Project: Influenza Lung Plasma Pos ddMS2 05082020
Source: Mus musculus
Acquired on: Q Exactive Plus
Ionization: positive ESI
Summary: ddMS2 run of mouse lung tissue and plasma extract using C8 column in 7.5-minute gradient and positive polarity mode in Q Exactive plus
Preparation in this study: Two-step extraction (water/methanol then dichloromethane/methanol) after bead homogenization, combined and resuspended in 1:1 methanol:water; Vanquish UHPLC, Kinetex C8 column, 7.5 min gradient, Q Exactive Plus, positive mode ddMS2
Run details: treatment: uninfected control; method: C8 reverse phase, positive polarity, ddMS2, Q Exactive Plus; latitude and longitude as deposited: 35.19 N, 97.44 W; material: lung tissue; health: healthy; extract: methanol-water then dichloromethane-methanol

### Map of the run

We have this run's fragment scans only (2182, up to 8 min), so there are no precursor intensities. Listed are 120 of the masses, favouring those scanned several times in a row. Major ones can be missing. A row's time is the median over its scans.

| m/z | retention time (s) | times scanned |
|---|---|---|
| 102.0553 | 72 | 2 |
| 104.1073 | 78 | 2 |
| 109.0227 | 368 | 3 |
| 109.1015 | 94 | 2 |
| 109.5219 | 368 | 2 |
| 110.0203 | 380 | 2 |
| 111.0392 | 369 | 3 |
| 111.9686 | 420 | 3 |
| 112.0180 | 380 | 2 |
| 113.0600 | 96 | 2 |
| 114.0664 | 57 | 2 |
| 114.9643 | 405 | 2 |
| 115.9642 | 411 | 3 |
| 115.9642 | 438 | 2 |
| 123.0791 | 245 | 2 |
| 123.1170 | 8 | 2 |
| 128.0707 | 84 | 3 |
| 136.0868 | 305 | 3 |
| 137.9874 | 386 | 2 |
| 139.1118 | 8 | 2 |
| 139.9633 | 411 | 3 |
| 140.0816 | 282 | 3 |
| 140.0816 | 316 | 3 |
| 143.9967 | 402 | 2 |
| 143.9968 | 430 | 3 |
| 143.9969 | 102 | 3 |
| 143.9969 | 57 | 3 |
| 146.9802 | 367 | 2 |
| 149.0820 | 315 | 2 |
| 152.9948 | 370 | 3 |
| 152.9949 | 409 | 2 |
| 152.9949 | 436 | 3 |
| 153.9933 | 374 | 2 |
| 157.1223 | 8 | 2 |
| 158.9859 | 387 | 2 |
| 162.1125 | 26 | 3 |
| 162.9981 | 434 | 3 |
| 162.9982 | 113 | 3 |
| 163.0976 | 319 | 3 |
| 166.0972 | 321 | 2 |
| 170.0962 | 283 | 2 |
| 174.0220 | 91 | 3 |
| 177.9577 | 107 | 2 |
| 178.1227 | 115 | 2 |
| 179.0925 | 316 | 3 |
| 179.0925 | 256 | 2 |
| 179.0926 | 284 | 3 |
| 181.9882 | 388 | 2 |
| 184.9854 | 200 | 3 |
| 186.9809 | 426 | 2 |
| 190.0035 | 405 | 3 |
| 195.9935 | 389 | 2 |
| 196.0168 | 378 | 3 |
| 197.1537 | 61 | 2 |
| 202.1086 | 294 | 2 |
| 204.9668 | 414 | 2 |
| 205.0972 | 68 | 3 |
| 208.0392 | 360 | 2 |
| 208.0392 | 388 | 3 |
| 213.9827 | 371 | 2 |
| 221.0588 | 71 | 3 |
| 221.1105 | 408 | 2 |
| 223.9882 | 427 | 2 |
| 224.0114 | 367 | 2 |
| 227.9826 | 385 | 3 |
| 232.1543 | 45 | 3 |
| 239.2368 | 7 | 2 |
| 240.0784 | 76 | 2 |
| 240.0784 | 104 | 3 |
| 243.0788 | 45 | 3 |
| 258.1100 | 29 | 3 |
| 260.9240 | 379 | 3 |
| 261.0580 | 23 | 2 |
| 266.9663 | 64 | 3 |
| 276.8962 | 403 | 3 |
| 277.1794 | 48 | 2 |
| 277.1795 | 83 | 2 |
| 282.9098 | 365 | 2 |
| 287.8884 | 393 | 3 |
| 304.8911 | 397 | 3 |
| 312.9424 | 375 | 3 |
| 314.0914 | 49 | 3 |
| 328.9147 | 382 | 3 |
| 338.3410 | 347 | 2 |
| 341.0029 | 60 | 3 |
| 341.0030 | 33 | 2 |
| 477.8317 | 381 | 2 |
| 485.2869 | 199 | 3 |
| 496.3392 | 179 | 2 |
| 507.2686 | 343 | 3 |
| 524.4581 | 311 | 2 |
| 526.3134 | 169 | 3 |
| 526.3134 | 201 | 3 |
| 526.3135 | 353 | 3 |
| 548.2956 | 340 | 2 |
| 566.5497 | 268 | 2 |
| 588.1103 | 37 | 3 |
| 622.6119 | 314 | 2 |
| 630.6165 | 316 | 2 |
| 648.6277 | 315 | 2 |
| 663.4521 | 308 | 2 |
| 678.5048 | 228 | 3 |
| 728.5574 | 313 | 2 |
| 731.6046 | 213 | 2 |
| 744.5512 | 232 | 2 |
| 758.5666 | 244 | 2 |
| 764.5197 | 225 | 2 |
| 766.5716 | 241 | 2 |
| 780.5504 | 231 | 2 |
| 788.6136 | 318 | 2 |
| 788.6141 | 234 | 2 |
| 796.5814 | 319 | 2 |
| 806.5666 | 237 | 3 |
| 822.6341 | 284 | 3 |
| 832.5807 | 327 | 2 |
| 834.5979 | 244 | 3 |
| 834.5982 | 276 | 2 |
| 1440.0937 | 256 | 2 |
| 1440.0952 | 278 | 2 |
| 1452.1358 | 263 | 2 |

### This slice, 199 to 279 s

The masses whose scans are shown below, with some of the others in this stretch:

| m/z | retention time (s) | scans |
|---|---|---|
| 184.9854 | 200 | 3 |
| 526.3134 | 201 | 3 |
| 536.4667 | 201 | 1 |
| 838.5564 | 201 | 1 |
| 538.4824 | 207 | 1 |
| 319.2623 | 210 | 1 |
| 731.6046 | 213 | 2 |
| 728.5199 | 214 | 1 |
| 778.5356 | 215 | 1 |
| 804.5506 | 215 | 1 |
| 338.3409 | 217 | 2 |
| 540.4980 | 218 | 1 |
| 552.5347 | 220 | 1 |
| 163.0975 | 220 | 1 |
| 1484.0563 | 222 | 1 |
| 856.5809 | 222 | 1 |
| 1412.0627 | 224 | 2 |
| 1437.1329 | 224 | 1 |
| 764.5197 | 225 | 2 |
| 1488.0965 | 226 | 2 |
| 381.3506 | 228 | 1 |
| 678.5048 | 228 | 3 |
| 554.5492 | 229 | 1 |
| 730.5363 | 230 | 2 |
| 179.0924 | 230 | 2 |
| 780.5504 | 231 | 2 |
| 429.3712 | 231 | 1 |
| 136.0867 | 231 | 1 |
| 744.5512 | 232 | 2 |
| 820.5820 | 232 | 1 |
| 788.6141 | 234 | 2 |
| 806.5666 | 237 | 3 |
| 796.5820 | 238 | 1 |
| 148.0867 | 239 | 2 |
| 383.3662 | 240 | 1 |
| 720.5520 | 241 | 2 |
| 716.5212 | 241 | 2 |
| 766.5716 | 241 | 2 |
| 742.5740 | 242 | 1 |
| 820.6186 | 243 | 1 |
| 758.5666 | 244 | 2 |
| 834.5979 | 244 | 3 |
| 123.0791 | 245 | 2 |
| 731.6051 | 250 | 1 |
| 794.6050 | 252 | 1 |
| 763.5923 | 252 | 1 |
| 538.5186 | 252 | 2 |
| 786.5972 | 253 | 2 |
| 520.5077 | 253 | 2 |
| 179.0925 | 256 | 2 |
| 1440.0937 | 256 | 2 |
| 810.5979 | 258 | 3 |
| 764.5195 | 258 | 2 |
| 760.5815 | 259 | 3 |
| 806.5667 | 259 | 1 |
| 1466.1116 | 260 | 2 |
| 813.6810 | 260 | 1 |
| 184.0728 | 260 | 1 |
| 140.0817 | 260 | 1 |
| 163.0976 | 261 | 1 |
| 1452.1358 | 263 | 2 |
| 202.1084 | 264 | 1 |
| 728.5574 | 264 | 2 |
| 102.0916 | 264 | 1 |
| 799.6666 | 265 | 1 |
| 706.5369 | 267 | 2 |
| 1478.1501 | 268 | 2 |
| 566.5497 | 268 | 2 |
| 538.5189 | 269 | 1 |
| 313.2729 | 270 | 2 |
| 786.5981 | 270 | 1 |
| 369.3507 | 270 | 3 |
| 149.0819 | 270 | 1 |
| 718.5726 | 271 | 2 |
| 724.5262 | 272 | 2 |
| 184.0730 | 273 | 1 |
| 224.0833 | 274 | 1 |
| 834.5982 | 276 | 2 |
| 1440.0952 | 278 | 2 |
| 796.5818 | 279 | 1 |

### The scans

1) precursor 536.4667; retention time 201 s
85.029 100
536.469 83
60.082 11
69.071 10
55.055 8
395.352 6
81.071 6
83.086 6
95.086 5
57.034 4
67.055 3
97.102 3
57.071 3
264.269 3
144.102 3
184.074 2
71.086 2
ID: The ion is C33H62NO4+.
Peaks:
m/z 536.469 C33H62NO4+ precursor
m/z 395.352 C25H47O3+
m/z 95.086 C7H11+
m/z 85.029 C4H5O2+
m/z 83.086 C6H11+
m/z 81.071 C6H9+
m/z 69.071 C5H9+
m/z 60.082 C3H10N+
m/z 55.055 C4H7+

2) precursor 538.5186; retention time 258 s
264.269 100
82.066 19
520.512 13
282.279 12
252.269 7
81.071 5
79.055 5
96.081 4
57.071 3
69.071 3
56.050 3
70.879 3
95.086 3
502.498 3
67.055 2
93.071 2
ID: [M+H]+ of Cer 18:1;O2/16:0, C34H67NO3 (rule-based lipid annotation). Double-bond positions are not determined.
Peaks:
m/z 520.512 C34H66NO2+ (loss of H2O)
m/z 264.269 C18H34N+
m/z 252.269 C17H34N+
m/z 96.081 C6H10N+
m/z 82.066 C5H8N+
m/z 81.071 C6H9+
m/z 79.055 C6H7+

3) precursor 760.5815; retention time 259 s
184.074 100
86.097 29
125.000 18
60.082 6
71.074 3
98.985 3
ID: Fragments are those of a phosphatidylcholine. Mass fits PC 34:1, C42H82NO8P, as [M+H]+. Only the total of carbons and double bonds is known.
Peaks:
m/z 184.074 C5H15NO4P+
m/z 125.000 C2H6O4P+
m/z 86.097 C5H12N+
m/z 60.082 C3H10N+

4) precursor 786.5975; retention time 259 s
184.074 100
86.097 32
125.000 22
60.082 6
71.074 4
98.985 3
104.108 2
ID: Level 3: PC 36:2 | C44H84NO8P | [M+H]+. Only the total of carbons and double bonds is known.
Peaks:
m/z 184.074 C5H15NO4P+
m/z 125.000 C2H6O4P+
m/z 86.097 C5H12N+
m/z 60.082 C3H10N+

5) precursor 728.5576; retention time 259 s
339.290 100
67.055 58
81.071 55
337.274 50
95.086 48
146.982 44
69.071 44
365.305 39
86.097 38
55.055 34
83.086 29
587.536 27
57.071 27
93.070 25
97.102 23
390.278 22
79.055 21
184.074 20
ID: The ion is C41H79NO7P+. Class: Glycerophospholipids.
Peaks:
m/z 390.278 C20H41NO4P+
m/z 365.305 C23H41O3+
m/z 339.290 C21H39O3+
m/z 337.274 C21H37O3+
m/z 184.074 C5H15NO4P+
m/z 97.102 C7H13+
m/z 95.086 C7H11+
m/z 93.070 C7H9+
m/z 86.097 C5H12N+
m/z 83.086 C6H11+
m/z 81.071 C6H9+
m/z 79.055 C6H7+
m/z 69.071 C5H9+
m/z 67.055 C5H7+
m/z 57.071 C4H9+
m/z 55.055 C4H7+

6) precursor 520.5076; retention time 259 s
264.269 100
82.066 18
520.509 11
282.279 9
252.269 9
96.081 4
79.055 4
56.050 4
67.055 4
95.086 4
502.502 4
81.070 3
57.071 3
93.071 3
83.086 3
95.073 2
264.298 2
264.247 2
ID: Elutes with scan 2, and the two masses fit one molecule, C34H67NO3, as [M+H]+ there and [M+H-H2O]+ here. Fragments are those of a ceramide. Mass fits Cer 18:1;O2/16:0, C34H67NO3, as [M+H-H2O]+. Double-bond positions are not determined.
Peaks:
m/z 520.509 C34H66NO2+ precursor
m/z 282.279 C18H36NO+
m/z 264.269 C18H34N+
m/z 252.269 C17H34N+
m/z 96.081 C6H10N+
m/z 82.066 C5H8N+
m/z 79.055 C6H7+

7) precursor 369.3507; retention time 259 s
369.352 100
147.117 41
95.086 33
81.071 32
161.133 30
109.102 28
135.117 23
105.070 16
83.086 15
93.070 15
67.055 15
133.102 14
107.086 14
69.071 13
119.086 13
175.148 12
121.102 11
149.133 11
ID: The ion is C27H45+.
Peaks:
m/z 369.352 C27H45+ precursor
m/z 175.148 C13H19+
m/z 161.133 C12H17+
m/z 149.133 C11H17+
m/z 147.117 C11H15+
m/z 135.117 C10H15+
m/z 133.102 C10H13+
m/z 121.102 C9H13+
m/z 119.086 C9H11+
m/z 109.102 C8H13+
m/z 107.086 C8H11+
m/z 105.070 C8H9+
m/z 95.086 C7H11+
m/z 93.070 C7H9+
m/z 83.086 C6H11+
m/z 81.071 C6H9+
m/z 69.071 C5H9+
m/z 67.055 C5H7+

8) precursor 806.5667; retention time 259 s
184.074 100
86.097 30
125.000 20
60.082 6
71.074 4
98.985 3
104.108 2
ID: Lipid: PC 38:6 (C46H80NO8P, [M+H]+).
Peaks:
m/z 184.074 C5H15NO4P+
m/z 125.000 C2H6O4P+
m/z 86.097 C5H12N+
m/z 60.082 C3H10N+

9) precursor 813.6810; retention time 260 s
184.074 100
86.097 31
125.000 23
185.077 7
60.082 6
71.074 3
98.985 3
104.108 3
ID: [M+H]+ of SM 42:2;O2, C47H93N2O6P (rule-based lipid annotation). Sum composition; the individual chains are not resolved.
Peaks:
m/z 184.074 C5H15NO4P+
m/z 125.000 C2H6O4P+
m/z 86.097 C5H12N+
m/z 60.082 C3H10N+

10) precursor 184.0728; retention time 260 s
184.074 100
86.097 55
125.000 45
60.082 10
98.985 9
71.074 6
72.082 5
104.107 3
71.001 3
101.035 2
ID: The ion is C5H15NO4P+. May be an in-source fragment.
Peaks:
m/z 184.074 C5H15NO4P+ precursor
m/z 125.000 C2H6O4P+ (loss of C3H9N)
m/z 104.107 C5H14NO+ (loss of HPO3)
m/z 98.985 H4O4P+ (loss of C5H11N)
m/z 86.097 C5H12N+ (loss of H3PO4)
m/z 72.082 C4H10N+
m/z 60.082 C3H10N+

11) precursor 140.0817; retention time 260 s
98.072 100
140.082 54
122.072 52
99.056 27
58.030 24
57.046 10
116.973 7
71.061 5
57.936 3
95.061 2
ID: The ion is C6H10N3O+.
Peaks:
m/z 140.082 C6H10N3O+ precursor
m/z 122.072 C6H8N3+ (loss of H2O)
m/z 99.056 C4H7N2O+ (loss of C2H3N)
m/z 98.072 C4H8N3+ (loss of C2H2O)
m/z 71.061 C3H7N2+ (loss of C3H3NO)
m/z 58.030 C2H4NO+ (loss of C4H6N2)
m/z 57.046 C2H5N2+ (loss of C4H5NO)

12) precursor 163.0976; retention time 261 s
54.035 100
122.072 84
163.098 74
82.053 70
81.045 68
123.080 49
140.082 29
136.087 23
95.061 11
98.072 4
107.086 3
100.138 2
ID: The ion is C8H11N4+.
Peaks:
m/z 163.098 C8H11N4+ precursor
m/z 136.087 C7H10N3+ (loss of HCN)
m/z 123.080 C6H9N3+•
m/z 122.072 C6H8N3+ (loss of C2H3N)
m/z 95.061 C5H7N2+ (loss of C3H4N2)
m/z 81.045 C4H5N2+ (loss of C4H6N2)
m/z 54.035 C3H4N+

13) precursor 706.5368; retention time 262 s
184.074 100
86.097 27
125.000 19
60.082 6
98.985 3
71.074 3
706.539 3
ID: [M+H]+ of PC 30:0, C38H76NO8P (rule-based lipid annotation). Sum composition; the individual chains are not resolved.
Peaks:
m/z 706.539 C38H77NO8P+ precursor
m/z 184.074 C5H15NO4P+
m/z 125.000 C2H6O4P+
m/z 86.097 C5H12N+
m/z 60.082 C3H10N+

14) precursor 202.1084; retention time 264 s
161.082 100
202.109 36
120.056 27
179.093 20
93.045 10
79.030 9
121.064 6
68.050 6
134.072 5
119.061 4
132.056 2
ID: The ion is C10H12N5+.
Peaks:
m/z 202.109 C10H12N5+ precursor
m/z 161.082 C8H9N4+ (loss of C2H3N)
m/z 134.072 C7H8N3+ (loss of C3H4N2)
m/z 120.056 C6H6N3+ (loss of C4H6N2)
m/z 93.045 C5H5N2+
m/z 79.030 C4H3N2+
m/z 68.050 C4H6N+

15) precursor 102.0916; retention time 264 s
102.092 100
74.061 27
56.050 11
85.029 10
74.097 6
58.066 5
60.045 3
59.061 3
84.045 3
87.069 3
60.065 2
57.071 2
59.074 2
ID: The ion is C5H12NO+.
Peaks:
m/z 102.092 C5H12NO+ precursor
m/z 74.097 C4H12N+ (loss of CO)
m/z 74.061 C3H8NO+ (loss of C2H4)
m/z 60.045 C2H6NO+ (loss of C3H6)
m/z 58.066 C3H8N+ (loss of C2H4O)
m/z 57.071 C4H9+ (loss of CH3NO)
m/z 56.050 C3H6N+ (loss of C2H6O)

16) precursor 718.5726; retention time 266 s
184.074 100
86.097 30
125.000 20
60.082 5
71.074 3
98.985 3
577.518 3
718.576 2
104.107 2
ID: Lipid: PC O-32:1 (C40H80NO7P, [M+H]+).
Peaks:
m/z 718.576 C40H81NO7P+ precursor
m/z 184.074 C5H15NO4P+
m/z 125.000 C2H6O4P+
m/z 86.097 C5H12N+
m/z 60.082 C3H10N+

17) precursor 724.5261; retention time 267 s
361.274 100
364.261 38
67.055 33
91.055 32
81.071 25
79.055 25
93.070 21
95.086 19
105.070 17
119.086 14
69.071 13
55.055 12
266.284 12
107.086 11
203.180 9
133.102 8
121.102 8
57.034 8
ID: Lipid PE O-36:5 (C41H74NO7P, [M+H]+); chains and positions are not fixed.
Peaks:
m/z 364.261 C18H39NO4P+
m/z 361.274 C23H37O3+
m/z 266.284 C18H36N+
m/z 203.180 C15H23+
m/z 133.102 C10H13+
m/z 121.102 C9H13+
m/z 119.086 C9H11+
m/z 107.086 C8H11+
m/z 105.070 C8H9+
m/z 95.086 C7H11+
m/z 93.070 C7H9+
m/z 91.055 C7H7+
m/z 81.071 C6H9+
m/z 79.055 C6H7+
m/z 69.071 C5H9+
m/z 67.055 C5H7+
m/z 57.034 C3H5O+
m/z 55.055 C4H7+

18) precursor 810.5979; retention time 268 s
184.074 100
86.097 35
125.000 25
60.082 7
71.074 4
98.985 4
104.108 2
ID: PC 38:4, C46H84NO8P, [M+H]+; phosphatidylcholine by its class-specific fragments.
Peaks:
m/z 184.074 C5H15NO4P+
m/z 125.000 C2H6O4P+
m/z 98.985 H4O4P+
m/z 86.097 C5H12N+
m/z 60.082 C3H10N+

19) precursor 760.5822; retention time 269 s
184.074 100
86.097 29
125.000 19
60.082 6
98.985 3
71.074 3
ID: Level 3: PC 34:1 | C42H82NO8P | [M+H]+.
Peaks:
m/z 184.074 C5H15NO4P+
m/z 125.000 C2H6O4P+
m/z 86.097 C5H12N+
m/z 60.082 C3H10N+

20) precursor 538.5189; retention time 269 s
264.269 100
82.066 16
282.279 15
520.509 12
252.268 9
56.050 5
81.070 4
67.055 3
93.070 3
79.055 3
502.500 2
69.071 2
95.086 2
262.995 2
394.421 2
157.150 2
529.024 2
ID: Fragments are those of a ceramide. Mass fits Cer 18:1;O2/16:0, C34H67NO3, as [M+H]+. Double-bond positions are not determined.
Peaks:
m/z 520.509 C34H66NO2+ (loss of H2O)
m/z 264.269 C18H34N+
m/z 82.066 C5H8N+
m/z 81.070 C6H9+
m/z 56.050 C3H6N+

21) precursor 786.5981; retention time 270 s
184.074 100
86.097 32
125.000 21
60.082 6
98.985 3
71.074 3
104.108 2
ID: Lipid: PC 36:2 (C44H84NO8P, [M+H]+). Sum composition; the individual chains are not resolved.
Peaks:
m/z 184.074 C5H15NO4P+
m/z 125.000 C2H6O4P+
m/z 86.097 C5H12N+
m/z 60.082 C3H10N+

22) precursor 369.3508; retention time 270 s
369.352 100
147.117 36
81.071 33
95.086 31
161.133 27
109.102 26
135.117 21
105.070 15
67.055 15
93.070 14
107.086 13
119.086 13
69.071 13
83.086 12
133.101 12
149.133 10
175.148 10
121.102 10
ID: The ion is C27H45+.
Peaks:
m/z 369.352 C27H45+ precursor
m/z 175.148 C13H19+
m/z 161.133 C12H17+
m/z 149.133 C11H17+
m/z 147.117 C11H15+
m/z 135.117 C10H15+
m/z 133.101 C10H13+
m/z 121.102 C9H13+
m/z 119.086 C9H11+
m/z 109.102 C8H13+
m/z 107.086 C8H11+
m/z 105.070 C8H9+
m/z 95.086 C7H11+
m/z 93.070 C7H9+
m/z 83.086 C6H11+
m/z 81.071 C6H9+
m/z 69.071 C5H9+
m/z 67.055 C5H7+

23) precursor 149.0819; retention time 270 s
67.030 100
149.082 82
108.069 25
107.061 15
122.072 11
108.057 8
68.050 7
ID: The ion is C7H9N4+.
Peaks:
m/z 149.082 C7H9N4+ precursor
m/z 122.072 C6H8N3+ (loss of HCN)
m/z 108.069 C6H8N2+•
m/z 108.057 C5H6N3+ (loss of C2H3N)
m/z 107.061 C6H7N2+ (loss of CH2N2)
m/z 68.050 C4H6N+ (loss of C3H3N3)
m/z 67.030 C3H3N2+ (loss of C4H6N2)

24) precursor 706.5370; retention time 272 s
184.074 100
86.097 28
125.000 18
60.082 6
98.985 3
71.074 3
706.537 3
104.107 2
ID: PC 30:0, C38H76NO8P, [M+H]+; phosphatidylcholine by its class-specific fragments.
Peaks:
m/z 706.537 C38H77NO8P+ precursor
m/z 184.074 C5H15NO4P+
m/z 125.000 C2H6O4P+
m/z 86.097 C5H12N+
m/z 60.082 C3H10N+

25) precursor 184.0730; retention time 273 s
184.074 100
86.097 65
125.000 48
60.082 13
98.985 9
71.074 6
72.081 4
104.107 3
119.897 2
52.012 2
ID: The ion is C5H15NO4P+. May be an in-source fragment.
Peaks:
m/z 184.074 C5H15NO4P+ precursor
m/z 125.000 C2H6O4P+ (loss of C3H9N)
m/z 104.107 C5H14NO+ (loss of HPO3)
m/z 98.985 H4O4P+ (loss of C5H11N)
m/z 86.097 C5H12N+ (loss of H3PO4)
m/z 72.081 C4H10N+
m/z 60.082 C3H10N+

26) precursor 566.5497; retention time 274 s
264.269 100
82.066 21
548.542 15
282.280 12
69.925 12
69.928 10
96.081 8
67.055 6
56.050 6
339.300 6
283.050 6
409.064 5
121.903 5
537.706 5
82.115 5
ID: Fragments are those of a ceramide. Mass fits Cer 18:1;O2/18:0, C36H71NO3, as [M+H]+. Double-bond positions are not determined.
Peaks:
m/z 548.542 C36H70NO2+ (loss of H2O)
m/z 282.280 C18H36NO+
m/z 264.269 C18H34N+
m/z 96.081 C6H10N+
m/z 82.066 C5H8N+
m/z 67.055 C5H7+
m/z 56.050 C3H6N+

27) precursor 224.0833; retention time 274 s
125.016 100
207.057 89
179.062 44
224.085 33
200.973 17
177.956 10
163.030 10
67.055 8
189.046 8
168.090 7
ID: The ion is C12H15ClNO+.
Peaks:
m/z 224.085 C12H15ClNO+ precursor
m/z 207.057 C12H12ClO+ (loss of NH3)
m/z 179.062 C11H12Cl+ (loss of CH3NO)
m/z 125.016 C7H6Cl+ (loss of C5H9NO)
m/z 67.055 C5H7+

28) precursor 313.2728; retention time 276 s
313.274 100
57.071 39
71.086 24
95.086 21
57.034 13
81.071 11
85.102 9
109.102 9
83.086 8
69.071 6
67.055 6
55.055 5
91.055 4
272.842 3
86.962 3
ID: The ion is C19H37O3+.
Peaks:
m/z 313.274 C19H37O3+ precursor
m/z 109.102 C8H13+
m/z 95.086 C7H11+
m/z 91.055 C7H7+
m/z 85.102 C6H13+
m/z 83.086 C6H11+
m/z 81.071 C6H9+
m/z 71.086 C5H11+
m/z 69.071 C5H9+
m/z 67.055 C5H7+
m/z 57.071 C4H9+
m/z 57.034 C3H5O+
m/z 55.055 C4H7+

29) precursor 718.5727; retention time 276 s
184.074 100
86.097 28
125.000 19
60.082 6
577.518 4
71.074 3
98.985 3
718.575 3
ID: Lipid: PC O-32:1 (C40H80NO7P, [M+H]+).
Peaks:
m/z 718.575 C40H81NO7P+ precursor
m/z 184.074 C5H15NO4P+
m/z 125.000 C2H6O4P+
m/z 86.097 C5H12N+
m/z 60.082 C3H10N+

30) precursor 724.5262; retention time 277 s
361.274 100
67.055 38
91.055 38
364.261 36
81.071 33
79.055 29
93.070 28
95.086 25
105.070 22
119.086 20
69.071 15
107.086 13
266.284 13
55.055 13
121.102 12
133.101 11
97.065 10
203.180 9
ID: Lipid PE O-36:5 (C41H74NO7P, [M+H]+); chains and positions are not fixed.
Peaks:
m/z 364.261 C18H39NO4P+
m/z 361.274 C23H37O3+
m/z 266.284 C18H36N+
m/z 203.180 C15H23+
m/z 133.101 C10H13+
m/z 121.102 C9H13+
m/z 119.086 C9H11+
m/z 107.086 C8H11+
m/z 105.070 C8H9+
m/z 97.065 C6H9O+
m/z 95.086 C7H11+
m/z 93.070 C7H9+
m/z 91.055 C7H7+
m/z 81.071 C6H9+
m/z 79.055 C6H7+
m/z 69.071 C5H9+
m/z 67.055 C5H7+
m/z 55.055 C4H7+

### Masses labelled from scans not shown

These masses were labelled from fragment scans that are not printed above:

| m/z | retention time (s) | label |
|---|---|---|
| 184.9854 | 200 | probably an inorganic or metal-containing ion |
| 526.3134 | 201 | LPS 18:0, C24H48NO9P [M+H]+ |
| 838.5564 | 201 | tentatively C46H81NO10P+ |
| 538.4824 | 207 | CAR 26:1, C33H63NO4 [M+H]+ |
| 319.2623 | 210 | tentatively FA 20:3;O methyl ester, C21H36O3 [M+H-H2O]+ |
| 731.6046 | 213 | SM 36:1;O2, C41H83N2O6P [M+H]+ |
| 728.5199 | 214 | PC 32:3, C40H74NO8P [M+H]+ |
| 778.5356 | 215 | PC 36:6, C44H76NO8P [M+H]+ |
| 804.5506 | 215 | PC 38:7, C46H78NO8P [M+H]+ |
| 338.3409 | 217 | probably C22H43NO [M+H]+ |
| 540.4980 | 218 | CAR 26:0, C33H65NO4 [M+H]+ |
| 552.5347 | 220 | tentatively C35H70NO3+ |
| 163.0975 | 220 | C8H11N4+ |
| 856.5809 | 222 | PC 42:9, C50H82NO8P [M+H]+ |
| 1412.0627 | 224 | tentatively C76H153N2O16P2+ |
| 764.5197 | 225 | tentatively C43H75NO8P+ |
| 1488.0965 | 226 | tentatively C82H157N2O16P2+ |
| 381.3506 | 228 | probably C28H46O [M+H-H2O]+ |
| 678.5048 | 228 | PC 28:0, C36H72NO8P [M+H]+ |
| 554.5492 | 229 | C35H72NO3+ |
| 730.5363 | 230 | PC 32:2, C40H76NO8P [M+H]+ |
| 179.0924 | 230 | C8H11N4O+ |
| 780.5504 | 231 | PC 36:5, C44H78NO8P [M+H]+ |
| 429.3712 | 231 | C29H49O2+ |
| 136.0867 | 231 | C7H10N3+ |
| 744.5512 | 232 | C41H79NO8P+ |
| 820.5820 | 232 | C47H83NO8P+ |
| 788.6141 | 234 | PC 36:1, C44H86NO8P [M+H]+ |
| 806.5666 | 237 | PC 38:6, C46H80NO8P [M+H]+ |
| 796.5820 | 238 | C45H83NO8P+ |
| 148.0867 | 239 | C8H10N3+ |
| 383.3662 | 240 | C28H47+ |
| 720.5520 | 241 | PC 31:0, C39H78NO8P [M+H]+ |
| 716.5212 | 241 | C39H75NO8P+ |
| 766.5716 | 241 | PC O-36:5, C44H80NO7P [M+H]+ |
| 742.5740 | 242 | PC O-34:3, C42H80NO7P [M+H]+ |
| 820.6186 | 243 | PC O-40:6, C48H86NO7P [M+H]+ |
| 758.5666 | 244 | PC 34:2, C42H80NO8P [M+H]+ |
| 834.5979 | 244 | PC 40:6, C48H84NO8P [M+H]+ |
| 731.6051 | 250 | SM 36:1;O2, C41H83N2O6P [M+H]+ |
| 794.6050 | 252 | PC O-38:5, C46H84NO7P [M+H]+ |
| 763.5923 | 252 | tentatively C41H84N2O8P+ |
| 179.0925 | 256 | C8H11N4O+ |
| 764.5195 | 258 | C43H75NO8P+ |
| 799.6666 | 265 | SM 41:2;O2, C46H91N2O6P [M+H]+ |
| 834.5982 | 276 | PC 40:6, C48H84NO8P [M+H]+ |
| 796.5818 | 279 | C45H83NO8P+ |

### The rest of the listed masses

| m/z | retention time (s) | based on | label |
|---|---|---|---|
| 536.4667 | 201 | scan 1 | C33H62NO4+ |
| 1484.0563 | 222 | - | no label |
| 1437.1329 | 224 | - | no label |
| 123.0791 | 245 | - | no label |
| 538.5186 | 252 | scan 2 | Cer 18:1;O2/16:0, C34H67NO3 [M+H]+ |
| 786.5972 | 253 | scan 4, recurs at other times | PC 36:2, C44H84NO8P [M+H]+ (perhaps background, or a peak's tail) |
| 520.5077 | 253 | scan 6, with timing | probably [M+H-H2O]+ of the molecule that gives 538.5186 (Cer 18:1;O2/16:0) |
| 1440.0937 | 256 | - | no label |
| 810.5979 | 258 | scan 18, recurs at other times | PC 38:4, C46H84NO8P [M+H]+ (perhaps background, or a peak's tail) |
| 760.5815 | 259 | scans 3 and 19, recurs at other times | PC 34:1, C42H82NO8P [M+H]+ (perhaps background, or a peak's tail) |
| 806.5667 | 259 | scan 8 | PC 38:6, C46H80NO8P [M+H]+ |
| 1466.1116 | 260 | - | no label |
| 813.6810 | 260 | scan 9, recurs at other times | SM 42:2;O2, C47H93N2O6P [M+H]+ (perhaps background, or a peak's tail) |
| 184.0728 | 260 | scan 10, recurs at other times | C5H15NO4P+ (perhaps background, or a peak's tail) |
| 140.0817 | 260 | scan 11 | C6H10N3O+ |
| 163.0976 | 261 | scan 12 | C8H11N4+ |
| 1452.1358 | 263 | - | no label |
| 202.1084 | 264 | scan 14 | C10H12N5+ |
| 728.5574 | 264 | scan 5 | C41H79NO7P+ |
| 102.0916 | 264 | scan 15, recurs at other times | C5H12NO+ (perhaps background, or a peak's tail) |
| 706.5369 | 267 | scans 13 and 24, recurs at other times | PC 30:0, C38H76NO8P [M+H]+ (perhaps background, or a peak's tail) |
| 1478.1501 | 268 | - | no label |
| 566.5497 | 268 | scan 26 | Cer 18:1;O2/18:0, C36H71NO3 [M+H]+ |
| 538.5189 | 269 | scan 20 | Cer 18:1;O2/16:0, C34H67NO3 [M+H]+ |
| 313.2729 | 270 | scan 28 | C19H37O3+ |
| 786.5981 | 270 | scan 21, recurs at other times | PC 36:2, C44H84NO8P [M+H]+ (perhaps background, or a peak's tail) |
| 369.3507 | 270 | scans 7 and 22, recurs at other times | C27H45+ (perhaps background, or a peak's tail) |
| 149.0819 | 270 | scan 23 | C7H9N4+ |
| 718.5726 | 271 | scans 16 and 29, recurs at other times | PC O-32:1, C40H80NO7P [M+H]+ (perhaps background, or a peak's tail) |
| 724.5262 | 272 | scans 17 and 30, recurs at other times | PE O-36:5, C41H74NO7P [M+H]+ (perhaps background, or a peak's tail) |
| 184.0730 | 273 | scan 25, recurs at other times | C5H15NO4P+ (perhaps background, or a peak's tail) |
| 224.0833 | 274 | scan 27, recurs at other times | C12H15ClNO+ (perhaps background, or a peak's tail) |
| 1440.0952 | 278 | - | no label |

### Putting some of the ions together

- At 252 s, 2 masses probably come from one molecule, Cer 18:1;O2/16:0 (C34H67NO3): 538.5186 [M+H]+ and 520.5077 [M+H-H2O]+.